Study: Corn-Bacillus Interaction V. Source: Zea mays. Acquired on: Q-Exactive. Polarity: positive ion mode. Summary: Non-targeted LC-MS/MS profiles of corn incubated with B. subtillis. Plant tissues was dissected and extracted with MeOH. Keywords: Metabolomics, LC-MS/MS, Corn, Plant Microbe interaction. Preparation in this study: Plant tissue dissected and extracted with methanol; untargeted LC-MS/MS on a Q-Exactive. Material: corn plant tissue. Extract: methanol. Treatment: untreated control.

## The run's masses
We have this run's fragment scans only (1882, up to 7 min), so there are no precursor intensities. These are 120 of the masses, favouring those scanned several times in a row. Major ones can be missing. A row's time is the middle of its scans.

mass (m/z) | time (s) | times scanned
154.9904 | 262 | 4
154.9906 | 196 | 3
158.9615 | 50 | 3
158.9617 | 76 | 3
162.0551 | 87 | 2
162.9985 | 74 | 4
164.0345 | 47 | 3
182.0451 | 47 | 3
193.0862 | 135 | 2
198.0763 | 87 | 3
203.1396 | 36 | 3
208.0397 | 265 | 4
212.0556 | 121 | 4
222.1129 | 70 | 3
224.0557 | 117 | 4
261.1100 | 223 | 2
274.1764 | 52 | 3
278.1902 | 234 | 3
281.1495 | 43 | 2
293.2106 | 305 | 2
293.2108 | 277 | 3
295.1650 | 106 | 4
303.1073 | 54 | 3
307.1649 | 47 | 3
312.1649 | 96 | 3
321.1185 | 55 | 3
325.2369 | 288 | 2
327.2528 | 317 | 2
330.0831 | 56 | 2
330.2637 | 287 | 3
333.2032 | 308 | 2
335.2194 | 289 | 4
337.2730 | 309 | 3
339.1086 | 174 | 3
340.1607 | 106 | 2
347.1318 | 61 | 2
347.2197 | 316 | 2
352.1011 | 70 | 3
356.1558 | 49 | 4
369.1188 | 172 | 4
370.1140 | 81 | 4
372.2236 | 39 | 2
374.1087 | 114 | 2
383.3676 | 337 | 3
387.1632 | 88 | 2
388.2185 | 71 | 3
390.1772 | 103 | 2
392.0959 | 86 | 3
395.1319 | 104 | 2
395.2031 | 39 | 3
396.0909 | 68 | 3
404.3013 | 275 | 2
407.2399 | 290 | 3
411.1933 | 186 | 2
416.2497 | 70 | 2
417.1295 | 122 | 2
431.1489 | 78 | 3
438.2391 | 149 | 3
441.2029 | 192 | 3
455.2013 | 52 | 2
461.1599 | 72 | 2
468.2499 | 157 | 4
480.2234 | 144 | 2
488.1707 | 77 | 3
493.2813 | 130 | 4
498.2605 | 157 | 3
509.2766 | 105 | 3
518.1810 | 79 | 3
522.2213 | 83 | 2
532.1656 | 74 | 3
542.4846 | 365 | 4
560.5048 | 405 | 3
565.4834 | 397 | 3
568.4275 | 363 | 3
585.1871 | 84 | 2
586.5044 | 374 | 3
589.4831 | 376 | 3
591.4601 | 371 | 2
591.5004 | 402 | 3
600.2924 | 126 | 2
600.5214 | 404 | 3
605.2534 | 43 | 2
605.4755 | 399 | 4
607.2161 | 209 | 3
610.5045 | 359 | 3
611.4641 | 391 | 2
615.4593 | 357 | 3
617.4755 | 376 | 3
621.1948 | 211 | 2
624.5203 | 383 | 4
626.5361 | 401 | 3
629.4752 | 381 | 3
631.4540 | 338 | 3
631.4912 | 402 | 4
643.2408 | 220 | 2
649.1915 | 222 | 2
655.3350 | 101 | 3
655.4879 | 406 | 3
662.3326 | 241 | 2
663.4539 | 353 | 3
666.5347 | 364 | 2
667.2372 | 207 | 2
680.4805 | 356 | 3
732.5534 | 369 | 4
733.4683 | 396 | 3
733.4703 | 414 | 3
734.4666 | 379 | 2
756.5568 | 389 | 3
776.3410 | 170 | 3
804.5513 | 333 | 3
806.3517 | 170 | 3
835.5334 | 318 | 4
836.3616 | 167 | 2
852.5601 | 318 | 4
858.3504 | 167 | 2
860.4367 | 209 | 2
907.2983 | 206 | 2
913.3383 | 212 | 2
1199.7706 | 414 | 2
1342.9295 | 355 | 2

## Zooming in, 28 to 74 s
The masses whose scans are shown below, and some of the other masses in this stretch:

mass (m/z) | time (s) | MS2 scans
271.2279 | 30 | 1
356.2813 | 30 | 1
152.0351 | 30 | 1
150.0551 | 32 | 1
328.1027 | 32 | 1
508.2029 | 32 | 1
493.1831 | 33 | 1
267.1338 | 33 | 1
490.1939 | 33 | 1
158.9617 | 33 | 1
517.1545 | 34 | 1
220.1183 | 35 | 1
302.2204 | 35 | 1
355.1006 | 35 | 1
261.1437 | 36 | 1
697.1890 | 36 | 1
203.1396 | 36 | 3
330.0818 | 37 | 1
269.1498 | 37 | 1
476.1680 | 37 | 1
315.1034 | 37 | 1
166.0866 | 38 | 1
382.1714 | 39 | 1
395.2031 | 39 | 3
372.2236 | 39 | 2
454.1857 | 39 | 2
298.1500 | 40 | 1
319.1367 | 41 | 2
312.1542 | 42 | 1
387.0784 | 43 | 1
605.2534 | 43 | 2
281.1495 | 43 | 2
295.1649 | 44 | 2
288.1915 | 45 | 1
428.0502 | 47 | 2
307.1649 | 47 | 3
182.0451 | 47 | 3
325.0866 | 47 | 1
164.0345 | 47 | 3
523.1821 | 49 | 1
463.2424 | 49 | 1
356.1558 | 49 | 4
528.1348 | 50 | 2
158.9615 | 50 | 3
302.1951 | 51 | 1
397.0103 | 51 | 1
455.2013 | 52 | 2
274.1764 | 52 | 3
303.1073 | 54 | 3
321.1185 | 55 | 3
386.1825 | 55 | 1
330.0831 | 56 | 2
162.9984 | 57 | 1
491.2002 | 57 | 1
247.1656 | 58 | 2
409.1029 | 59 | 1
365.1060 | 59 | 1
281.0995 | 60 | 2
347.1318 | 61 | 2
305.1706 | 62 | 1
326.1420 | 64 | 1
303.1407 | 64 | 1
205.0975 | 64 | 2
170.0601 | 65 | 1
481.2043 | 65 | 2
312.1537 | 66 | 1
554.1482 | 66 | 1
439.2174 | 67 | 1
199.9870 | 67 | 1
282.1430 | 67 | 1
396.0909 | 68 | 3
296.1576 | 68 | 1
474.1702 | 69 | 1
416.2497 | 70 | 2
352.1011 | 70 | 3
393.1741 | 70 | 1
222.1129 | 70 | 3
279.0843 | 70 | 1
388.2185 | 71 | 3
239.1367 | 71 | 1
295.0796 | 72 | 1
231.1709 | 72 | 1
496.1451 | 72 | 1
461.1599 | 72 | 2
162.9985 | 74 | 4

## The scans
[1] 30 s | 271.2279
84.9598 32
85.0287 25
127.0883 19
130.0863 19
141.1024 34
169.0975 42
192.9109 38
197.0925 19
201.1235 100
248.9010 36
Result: Reads as inorganic or metal-containing ion. This scan alone may not settle the call.

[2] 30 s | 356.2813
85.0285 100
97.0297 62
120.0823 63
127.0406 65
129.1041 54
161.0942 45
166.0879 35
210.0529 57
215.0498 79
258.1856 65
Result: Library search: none. Formula: undetermined. Low-mass fragments fit 85.0285 C4H5O2+.

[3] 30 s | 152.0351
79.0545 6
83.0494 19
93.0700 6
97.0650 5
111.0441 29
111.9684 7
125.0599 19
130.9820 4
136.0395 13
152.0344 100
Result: Ion formula probably C7H6NO3+. This spectrum alone may not be enough to confirm it.

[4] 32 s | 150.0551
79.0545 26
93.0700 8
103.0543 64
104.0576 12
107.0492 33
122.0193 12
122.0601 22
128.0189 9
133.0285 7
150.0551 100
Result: Composition C8H8NO2+; not identified further.

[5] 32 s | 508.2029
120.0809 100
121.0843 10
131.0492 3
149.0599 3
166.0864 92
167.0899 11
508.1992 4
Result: Ion formula probably C21H34NO13+. This ion alone may not settle the call.
Annotated peaks:
- m/z 508.1992 C21H34NO13+ precursor
- m/z 166.0864 C9H12NO2+
- m/z 120.0809 C8H10N+

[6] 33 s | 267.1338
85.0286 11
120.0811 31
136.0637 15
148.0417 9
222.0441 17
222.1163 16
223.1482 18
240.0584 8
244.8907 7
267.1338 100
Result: Ion formula probably C13H19N2O4+. This scan alone may not settle the call.

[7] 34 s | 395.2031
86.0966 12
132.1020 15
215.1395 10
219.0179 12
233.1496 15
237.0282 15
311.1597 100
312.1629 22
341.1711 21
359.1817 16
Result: C16H31N2O9+; most likely C16H30N2O9 as [M+H]+. No structure assigned.
Annotated peaks:
- m/z 359.1817 C16H27N2O7+ (2 H2O lost)
- m/z 341.1711 C16H25N2O6+ (3 H2O lost)
- m/z 311.1597 C15H23N2O5+
- m/z 233.1496 C10H21N2O4+ (C6H10O5 lost)
- m/z 215.1395 C10H19N2O3+ (C6H12O6 lost)
- m/z 132.1020 C6H14NO2+
- m/z 86.0966 C5H12N+

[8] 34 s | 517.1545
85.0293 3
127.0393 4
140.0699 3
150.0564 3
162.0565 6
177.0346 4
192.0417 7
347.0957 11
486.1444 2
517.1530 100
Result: Ion formula probably C20H30NaO14+.
Annotated peaks:
- m/z 517.1530 C20H30NaO14+ precursor
- m/z 192.0417 C10H8O4+•
- m/z 127.0393 C6H7O3+
- m/z 85.0293 C4H5O2+
Possible structures for C20H30O14 [M+Na]+ (probability):
- COc1cc(OC2OC(COC3OC(CO)C(O)C(O)C3O)C(O)C(O)C2O)cc(OC)c1O, p=0.16
- something else, p=0.84

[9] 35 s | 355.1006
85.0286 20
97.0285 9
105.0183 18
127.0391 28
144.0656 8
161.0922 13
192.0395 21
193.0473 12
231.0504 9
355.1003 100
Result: C14H20NaO9+; most likely C14H20O9 as [M+Na]+. No structure assigned.
Annotated peaks:
- m/z 355.1003 C14H20NaO9+ precursor
- m/z 231.0504 C9H11O7+ (C5H9NaO2 lost)
- m/z 193.0473 C8H10NaO4+ (C6H10O5 lost)
- m/z 192.0395 C8H9NaO4+•
- m/z 127.0391 C6H7O3+
- m/z 105.0183 C3H5O4+
- m/z 97.0285 C5H5O2+
- m/z 85.0286 C4H5O2+
Possible structures for C14H20O9 [M+Na]+ (probability):
- Koaburaside, COc1cc(OC2OC(CO)C(O)C(O)C2O)cc(OC)c1O, p=0.07
- Leonuriside A, COc1cc(O)cc(OC)c1OC1OC(CO)C(O)C(O)C1O, p=0.04
- something else, p=0.89

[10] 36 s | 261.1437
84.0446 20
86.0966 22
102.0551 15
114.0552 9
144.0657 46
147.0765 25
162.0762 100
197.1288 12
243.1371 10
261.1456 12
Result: Ion formula probably C11H21N2O5+.
Annotated peaks:
- m/z 261.1456 C11H21N2O5+ precursor
- m/z 197.1288 C10H17N2O2+ (CH2O2 + H2O lost)
- m/z 162.0762 C6H12NO4+ (C5H9NO lost)
- m/z 147.0765 C5H11N2O3+ (C6H10O2 lost)
- m/z 144.0657 C6H10NO3+ (C5H11NO2 lost)
- m/z 114.0552 C5H8NO2+ (C6H13NO3 lost)
- m/z 102.0551 C4H8NO2+ (C7H13NO3 lost)
- m/z 86.0966 C5H12N+ (C6H9NO5 lost)
- m/z 84.0446 C4H6NO+ (C7H15NO4 lost)

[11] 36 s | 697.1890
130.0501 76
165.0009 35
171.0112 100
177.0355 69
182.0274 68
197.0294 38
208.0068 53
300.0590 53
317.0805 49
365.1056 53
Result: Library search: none. Formula: undetermined. Low-mass fragments fit 130.0501 C5H8NO3+.

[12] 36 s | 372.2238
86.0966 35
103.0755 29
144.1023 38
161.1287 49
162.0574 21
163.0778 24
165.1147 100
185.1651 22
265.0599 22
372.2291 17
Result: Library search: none. Formula: undetermined. Low-mass fragments fit 86.0966 C5H12N+.

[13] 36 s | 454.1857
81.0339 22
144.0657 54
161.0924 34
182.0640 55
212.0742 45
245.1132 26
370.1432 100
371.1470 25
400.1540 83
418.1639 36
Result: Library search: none. Formula: undetermined. Precursor loses 2 H2O to 418.1639, 3 H2O to 400.1540. Low-mass fragments fit 144.0657 C6H10NO3+.

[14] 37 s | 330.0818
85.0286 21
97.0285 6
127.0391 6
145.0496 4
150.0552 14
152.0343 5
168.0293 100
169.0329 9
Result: C13H16NO9+; most likely C13H15NO9 as [M+H]+. No structure assigned.
Annotated peaks:
- m/z 168.0293 C7H6NO4+ (C6H10O5 lost)
- m/z 152.0343 C7H6NO3+ (C6H10O6 lost)
- m/z 150.0552 C8H8NO2+ (C5H8O7 lost)
- m/z 127.0391 C6H7O3+
- m/z 97.0285 C5H5O2+
- m/z 85.0286 C4H5O2+

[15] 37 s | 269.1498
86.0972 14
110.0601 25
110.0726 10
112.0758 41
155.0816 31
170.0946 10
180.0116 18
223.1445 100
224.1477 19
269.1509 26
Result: C13H21N2O4+; most likely C13H20N2O4 as [M+H]+. No structure assigned. Likely class: Carboxylic acids and derivatives.
Annotated peaks:
- m/z 269.1509 C13H21N2O4+ precursor
- m/z 223.1445 C12H19N2O2+ (CH2O2 lost)
- m/z 155.0816 C7H11N2O2+ (C6H10O2 lost)
- m/z 112.0758 C6H10NO+ (C7H11NO3 lost)
- m/z 110.0601 C6H8NO+ (C7H13NO3 lost)
- m/z 86.0972 C5H12N+ (C8H9NO4 lost)

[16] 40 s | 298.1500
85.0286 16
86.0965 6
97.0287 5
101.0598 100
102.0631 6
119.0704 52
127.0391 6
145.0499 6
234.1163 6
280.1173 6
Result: C11H24NO8+; most likely C11H20O8 as [M+NH4]+. No structure assigned.
Annotated peaks:
- m/z 145.0499 C6H9O4+
- m/z 127.0391 C6H7O3+
- m/z 119.0704 C5H11O3+ (C6H13NO5 lost)
- m/z 101.0598 C5H9O2+ (C6H15NO6 lost)
- m/z 97.0287 C5H5O2+
- m/z 85.0286 C4H5O2+
Possible structures for C11H20O8 [M+NH4]+ (probability):
- COC(=O)CCCOC1OC(CO)C(O)C(O)C1O, p=0.07
- O=C(O)CCCCOC1OC(CO)C(O)C(O)C1O (in silico), p=0.04
- something else, p=0.89

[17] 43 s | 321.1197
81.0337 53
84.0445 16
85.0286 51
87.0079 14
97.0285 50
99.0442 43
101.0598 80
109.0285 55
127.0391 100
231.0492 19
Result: C13H21O9+; most likely C13H20O9 as [M+H]+. No structure assigned.
Annotated peaks:
- m/z 231.0492 C9H11O7+ (C4H10O2 lost)
- m/z 127.0391 C6H7O3+ (C7H14O6 lost)
- m/z 109.0285 C6H5O2+
- m/z 101.0598 C5H9O2+
- m/z 99.0442 C5H7O2+
- m/z 97.0285 C5H5O2+
- m/z 87.0079 C3H3O3+
- m/z 85.0286 C4H5O2+
- m/z 81.0337 C5H5O+

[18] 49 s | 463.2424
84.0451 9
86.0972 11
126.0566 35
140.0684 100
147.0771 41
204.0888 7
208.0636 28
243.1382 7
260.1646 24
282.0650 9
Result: Ion formula probably C19H35N4O9+.
Annotated peaks:
- m/z 260.1646 C16H22NO2+
- m/z 243.1382 C16H19O2+
- m/z 208.0636 C13H8N2O+•
- m/z 147.0771 C5H11N2O3+
- m/z 140.0684 C5H8N4O+•
- m/z 86.0972 C5H12N+
- m/z 84.0451 C4H6NO+

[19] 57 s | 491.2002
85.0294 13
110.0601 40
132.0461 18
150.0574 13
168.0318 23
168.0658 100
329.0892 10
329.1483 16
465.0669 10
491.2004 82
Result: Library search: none. Formula: undetermined. Precursor loses C6H10O5 to 329.1483. Low-mass fragments fit 85.0294 C4H5O2+.

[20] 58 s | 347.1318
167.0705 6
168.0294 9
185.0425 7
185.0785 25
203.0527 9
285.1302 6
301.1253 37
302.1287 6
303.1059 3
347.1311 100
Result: C13H24NaO9+; most likely C13H24O9 as [M+Na]+. No structure assigned.
Annotated peaks:
- m/z 347.1311 C13H24NaO9+ precursor
- m/z 301.1253 C12H22NaO7+ (CH2O2 lost)
- m/z 285.1302 C12H22NaO6+ (CH2O3 lost)
- m/z 203.0527 C6H12NaO6+ (C7H12O3 lost)
- m/z 185.0785 C7H14NaO4+ (C6H10O5 lost)
- m/z 185.0425 C6H10NaO5+ (C7H14O4 lost)
- m/z 167.0705 C9H11O3+

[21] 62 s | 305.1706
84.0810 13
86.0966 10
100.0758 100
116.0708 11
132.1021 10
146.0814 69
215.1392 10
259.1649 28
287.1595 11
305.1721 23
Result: C13H25N2O6+; most likely C13H24N2O6 as [M+H]+. No structure assigned.
Annotated peaks:
- m/z 305.1721 C13H25N2O6+ precursor
- m/z 287.1595 C13H23N2O5+ (H2O lost)
- m/z 259.1649 C12H23N2O4+ (CH2O2 lost)
- m/z 215.1392 C10H19N2O3+ (C3H6O3 lost)
- m/z 146.0814 C6H12NO3+ (C7H13NO3 lost)
- m/z 132.1021 C6H14NO2+ (C7H11NO4 lost)
- m/z 116.0708 C5H10NO2+ (C8H15NO4 lost)
- m/z 100.0758 C5H10NO+
- m/z 86.0966 C5H12N+
- m/z 84.0810 C5H10N+
Possible structures for C13H24N2O6 [M+H]+ (probability):
- CCC(C)C(NC(=O)C(NC(C)C(=O)O)C(C)O)C(=O)O (in silico), p=0.05
- CCC(C)C(NC(=O)C(C)NC(C(=O)O)C(C)O)C(=O)O (in silico), p=0.05
- something else, p=0.90

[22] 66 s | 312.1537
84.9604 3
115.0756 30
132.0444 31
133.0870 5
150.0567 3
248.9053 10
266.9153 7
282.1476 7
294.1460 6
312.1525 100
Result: C12H23N3NaO5+; most likely C12H23N3O5 as [M+Na]+. No structure assigned.
Annotated peaks:
- m/z 312.1525 C12H23N3NaO5+ precursor
- m/z 133.0870 C6H13O3+ (C6H10N3NaO2 lost)
- m/z 132.0444 C8H6NO+
- m/z 115.0756 C6H11O2+ (C6H12N3NaO3 lost)

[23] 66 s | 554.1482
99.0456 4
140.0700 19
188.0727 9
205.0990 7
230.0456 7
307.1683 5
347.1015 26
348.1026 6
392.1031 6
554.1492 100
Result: Ion formula probably C22H29NNaO14+.
Annotated peaks:
- m/z 554.1492 C22H29NNaO14+ precursor
- m/z 392.1031 C11H22NO14+ (C11H7Na lost)
- m/z 347.1015 C17H17NO7+•
- m/z 230.0456 C12H8NO4+
- m/z 140.0700 C7H10NO2+

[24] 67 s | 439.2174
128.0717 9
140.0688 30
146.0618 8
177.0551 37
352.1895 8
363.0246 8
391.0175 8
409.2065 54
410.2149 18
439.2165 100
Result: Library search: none. Formula: undetermined. Precursor loses CH2O to 409.2065. Low-mass fragments fit 128.0717 C6H10NO2+.

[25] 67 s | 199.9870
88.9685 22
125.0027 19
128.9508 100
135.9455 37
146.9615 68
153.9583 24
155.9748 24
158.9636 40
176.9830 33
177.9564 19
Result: Reads as inorganic or metal-containing ion.

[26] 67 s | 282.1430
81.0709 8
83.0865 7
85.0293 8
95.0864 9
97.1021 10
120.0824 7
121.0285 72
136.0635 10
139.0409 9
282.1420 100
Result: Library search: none. Formula: undetermined. Low-mass fragments fit 97.1021 C7H13+, 95.0864 C7H11+, 85.0293 C4H5O2+, 83.0865 C6H11+, 81.0709 C6H9+.

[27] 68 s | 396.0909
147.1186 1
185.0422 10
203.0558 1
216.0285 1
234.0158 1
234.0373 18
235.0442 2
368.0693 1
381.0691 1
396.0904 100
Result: [M+Na]+ of C15H19NO10; probably DIMBOA + O-Hex, COc1ccc2c(c1)OC(OC1OC(CO)C(O)C(O)C1O)C(=O)N2O or a near isomer.
Annotated peaks:
- m/z 396.0904 C15H19NNaO10+ precursor
- m/z 234.0373 C9H9NNaO5+ (C6H10O5 lost)
- m/z 216.0285 C11H6NO4+
- m/z 203.0558 C8H11O6+ (C7H8NNaO4 lost)
- m/z 185.0422 C6H10NaO5+

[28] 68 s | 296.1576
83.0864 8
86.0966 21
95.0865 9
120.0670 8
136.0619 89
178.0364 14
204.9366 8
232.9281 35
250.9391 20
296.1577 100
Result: Ion formula probably C12H23N3NaO4+. This ion alone may not settle the call.
Annotated peaks:
- m/z 296.1577 C12H23N3NaO4+ precursor
- m/z 95.0865 C7H11+
- m/z 86.0966 C5H12N+
- m/z 83.0864 C6H11+

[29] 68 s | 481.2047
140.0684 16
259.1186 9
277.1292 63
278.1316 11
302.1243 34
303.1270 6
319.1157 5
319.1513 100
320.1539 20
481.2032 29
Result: Ion formula probably C19H33N2O12+. This scan alone may not settle the call.
Annotated peaks:
- m/z 481.2032 C19H33N2O12+ precursor
- m/z 319.1513 C13H23N2O7+ (C6H10O5 lost)
- m/z 302.1243 C13H20NO7+ (C6H13NO5 lost)
- m/z 277.1292 C12H21O7+
- m/z 259.1186 C12H19O6+

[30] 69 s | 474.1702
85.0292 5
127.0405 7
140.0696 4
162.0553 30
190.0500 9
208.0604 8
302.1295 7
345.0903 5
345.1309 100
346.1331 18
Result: [M+H]+ of C20H23N7O7; a weak lead is Folinic acid, Nc1nc(=O)c2c([nH]1)NCC(CNc1ccc(C(=O)NC(CCC(=O)O)C(=O)O)cc1)N2C=O or something close to it.
Annotated peaks:
- m/z 345.1309 C15H17N6O4+ (C5H7NO3 lost)
- m/z 190.0500 C10H8NO3+
- m/z 162.0553 C9H8NO2+
- m/z 85.0292 C4H5O2+
Possible structures for C20H23N7O7 [M+H]+ (probability):
- Folinic acid, Nc1nc(=O)c2c([nH]1)NCC(CNc1ccc(C(=O)NC(CCC(=O)O)C(=O)O)cc1)N2C=O, p=0.35
- 10-Formyltetrahydrofolate, Nc1nc2c(c(=O)[nH]1)NC(CN(C=O)c1ccc(C(=O)NC(CCC(=O)O)C(=O)O)cc1)CN2, p=0.09
- CN1C(=O)c2nc(N)nc(=O)n2CC1CNc1ccc(C(=O)NC(CCC(=O)O)C(=O)O)cc1, p=0.03
- something else, p=0.53

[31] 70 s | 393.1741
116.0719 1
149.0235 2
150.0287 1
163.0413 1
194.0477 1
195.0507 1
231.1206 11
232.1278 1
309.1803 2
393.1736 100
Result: C15H30NaO10+; most likely C15H30O10 as [M+Na]+. No structure assigned. This scan alone may not settle the call.
Annotated peaks:
- m/z 393.1736 C15H30NaO10+ precursor
- m/z 231.1206 C9H20NaO5+ (C6H10O5 lost)
- m/z 195.0507 C6H11O7+ (C9H19NaO3 lost)
- m/z 149.0235 C8H5O3+

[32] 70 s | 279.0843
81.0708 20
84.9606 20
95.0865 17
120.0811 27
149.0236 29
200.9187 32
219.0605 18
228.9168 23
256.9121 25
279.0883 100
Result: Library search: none. Formula: undetermined. Low-mass fragments fit 120.0811 C8H10N+, 95.0865 C7H11+, 81.0708 C6H9+.

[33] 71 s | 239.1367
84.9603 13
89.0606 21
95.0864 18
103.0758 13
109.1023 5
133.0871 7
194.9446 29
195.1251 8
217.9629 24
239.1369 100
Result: Composition C10H20N2NaO3+; not identified further. This ion alone may not settle the call.

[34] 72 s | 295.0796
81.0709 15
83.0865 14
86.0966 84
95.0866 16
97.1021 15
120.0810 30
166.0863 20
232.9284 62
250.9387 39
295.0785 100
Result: Reads as inorganic or metal-containing ion. This scan alone may not settle the call.

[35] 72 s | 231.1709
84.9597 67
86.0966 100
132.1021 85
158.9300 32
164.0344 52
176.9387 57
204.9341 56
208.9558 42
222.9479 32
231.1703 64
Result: C11H23N2O3+; most likely C11H22N2O3 as [M+H]+. No structure assigned. Some main peaks are unassigned, so the spectrum may be mixed.

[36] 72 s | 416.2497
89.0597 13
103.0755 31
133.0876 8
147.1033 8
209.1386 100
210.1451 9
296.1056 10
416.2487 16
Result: Ion formula probably C17H38NO10+. This spectrum alone may not be enough to confirm it.
Annotated peaks:
- m/z 416.2487 C17H38NO10+ precursor
- m/z 209.1386 C9H21O5+
- m/z 103.0755 C5H11O2+
- m/z 89.0597 C4H9O2+

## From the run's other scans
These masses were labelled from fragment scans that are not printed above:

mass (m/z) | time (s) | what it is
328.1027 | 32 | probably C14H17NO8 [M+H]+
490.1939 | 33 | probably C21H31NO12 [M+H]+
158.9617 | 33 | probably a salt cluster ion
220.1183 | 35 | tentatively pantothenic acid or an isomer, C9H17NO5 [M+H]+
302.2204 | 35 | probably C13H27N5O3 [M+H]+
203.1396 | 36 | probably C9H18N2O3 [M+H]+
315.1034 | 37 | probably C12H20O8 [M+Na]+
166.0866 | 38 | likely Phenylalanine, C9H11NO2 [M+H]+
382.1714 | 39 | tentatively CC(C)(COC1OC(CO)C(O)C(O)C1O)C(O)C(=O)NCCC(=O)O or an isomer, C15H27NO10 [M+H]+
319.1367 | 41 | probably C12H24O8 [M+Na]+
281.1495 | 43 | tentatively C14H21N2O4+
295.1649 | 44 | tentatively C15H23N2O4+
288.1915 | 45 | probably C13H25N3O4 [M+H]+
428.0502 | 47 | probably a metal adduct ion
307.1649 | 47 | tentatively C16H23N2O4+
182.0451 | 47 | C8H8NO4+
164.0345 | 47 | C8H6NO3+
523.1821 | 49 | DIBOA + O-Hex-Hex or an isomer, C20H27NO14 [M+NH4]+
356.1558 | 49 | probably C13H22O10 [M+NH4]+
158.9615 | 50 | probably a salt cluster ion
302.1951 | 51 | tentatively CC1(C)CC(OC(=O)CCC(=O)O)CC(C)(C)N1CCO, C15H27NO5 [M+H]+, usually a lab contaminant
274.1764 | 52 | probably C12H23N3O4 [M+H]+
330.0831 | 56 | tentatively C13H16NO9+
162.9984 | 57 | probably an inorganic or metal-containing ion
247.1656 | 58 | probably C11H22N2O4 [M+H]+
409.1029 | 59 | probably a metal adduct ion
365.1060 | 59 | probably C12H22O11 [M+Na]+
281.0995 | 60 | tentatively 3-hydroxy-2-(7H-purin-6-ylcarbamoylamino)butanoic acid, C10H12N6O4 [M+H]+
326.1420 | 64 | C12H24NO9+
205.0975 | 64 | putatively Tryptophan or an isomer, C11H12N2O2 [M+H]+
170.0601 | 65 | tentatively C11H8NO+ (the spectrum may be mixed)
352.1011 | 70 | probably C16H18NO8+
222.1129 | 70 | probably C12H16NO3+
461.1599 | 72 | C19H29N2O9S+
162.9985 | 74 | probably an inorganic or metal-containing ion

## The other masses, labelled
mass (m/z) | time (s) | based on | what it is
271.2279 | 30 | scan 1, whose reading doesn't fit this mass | unknown
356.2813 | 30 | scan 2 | unknown
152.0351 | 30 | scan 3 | tentatively C7H6NO3+
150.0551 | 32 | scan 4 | probably C8H8NO2+
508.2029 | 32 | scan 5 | tentatively C21H34NO13+
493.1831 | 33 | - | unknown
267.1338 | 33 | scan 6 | tentatively C13H19N2O4+
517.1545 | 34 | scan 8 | tentatively C20H30NaO14+
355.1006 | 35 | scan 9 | probably C14H20O9 [M+Na]+
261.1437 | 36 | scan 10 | tentatively C11H21N2O5+
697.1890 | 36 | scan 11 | unknown
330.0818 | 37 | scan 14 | probably C13H15NO9 [M+H]+
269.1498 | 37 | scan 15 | probably C13H20N2O4 [M+H]+
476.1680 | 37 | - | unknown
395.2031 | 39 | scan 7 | probably C16H30N2O9 [M+H]+
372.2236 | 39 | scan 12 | unknown
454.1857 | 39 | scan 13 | unknown
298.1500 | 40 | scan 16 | probably C11H20O8 [M+NH4]+
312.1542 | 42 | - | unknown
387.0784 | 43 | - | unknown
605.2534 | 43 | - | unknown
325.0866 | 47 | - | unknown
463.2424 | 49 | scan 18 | tentatively C19H35N4O9+
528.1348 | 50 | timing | probably [M+Na]+ of the molecule that gives 523.1821 (DIBOA + O-Hex-Hex or an isomer)
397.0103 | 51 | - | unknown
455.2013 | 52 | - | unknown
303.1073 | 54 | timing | probably [M+H-H2O]+ of the molecule that gives 321.1185 (C13H20O9)
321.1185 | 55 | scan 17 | probably C13H20O9 [M+H]+
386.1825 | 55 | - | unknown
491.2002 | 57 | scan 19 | unknown
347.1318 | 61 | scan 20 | probably C13H24O9 [M+Na]+
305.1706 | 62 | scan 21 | probably C13H24N2O6 [M+H]+
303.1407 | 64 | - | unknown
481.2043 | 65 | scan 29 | tentatively C19H33N2O12+
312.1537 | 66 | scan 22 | probably C12H23N3O5 [M+Na]+
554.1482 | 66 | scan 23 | tentatively C22H29NNaO14+
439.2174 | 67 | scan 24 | unknown
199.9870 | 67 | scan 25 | probably an inorganic or metal-containing ion
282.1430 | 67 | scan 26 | unknown
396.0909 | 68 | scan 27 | likely DIMBOA + O-Hex or an isomer, C15H19NO10 [M+Na]+
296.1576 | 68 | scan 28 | tentatively C12H23N3NaO4+
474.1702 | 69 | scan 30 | tentatively Folinic acid or an isomer, C20H23N7O7 [M+H]+
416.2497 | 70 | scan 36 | tentatively C17H38NO10+
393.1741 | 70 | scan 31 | probably C15H30O10 [M+Na]+
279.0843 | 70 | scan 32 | unknown
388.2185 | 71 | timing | probably [M+NH4]+ of the molecule that gives 393.1741 (C15H30O10)
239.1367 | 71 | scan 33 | probably C10H20N2NaO3+
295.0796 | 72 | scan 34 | probably an inorganic or metal-containing ion
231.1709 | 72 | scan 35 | probably C11H22N2O3 [M+H]+ (the spectrum may be mixed)
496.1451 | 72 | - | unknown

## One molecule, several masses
- At 49 s, 2 masses probably come from one molecule, DIBOA + O-Hex-Hex or an isomer (C20H27NO14): 523.1821 [M+NH4]+ and 528.1348 [M+Na]+.
- At 55 s, 2 masses probably come from one molecule, C13H20O9: 321.1185 [M+H]+ and 303.1073 [M+H-H2O]+.
- At 70 s, 2 masses probably come from one molecule, C15H30O10: 393.1741 [M+Na]+ and 388.2185 [M+NH4]+.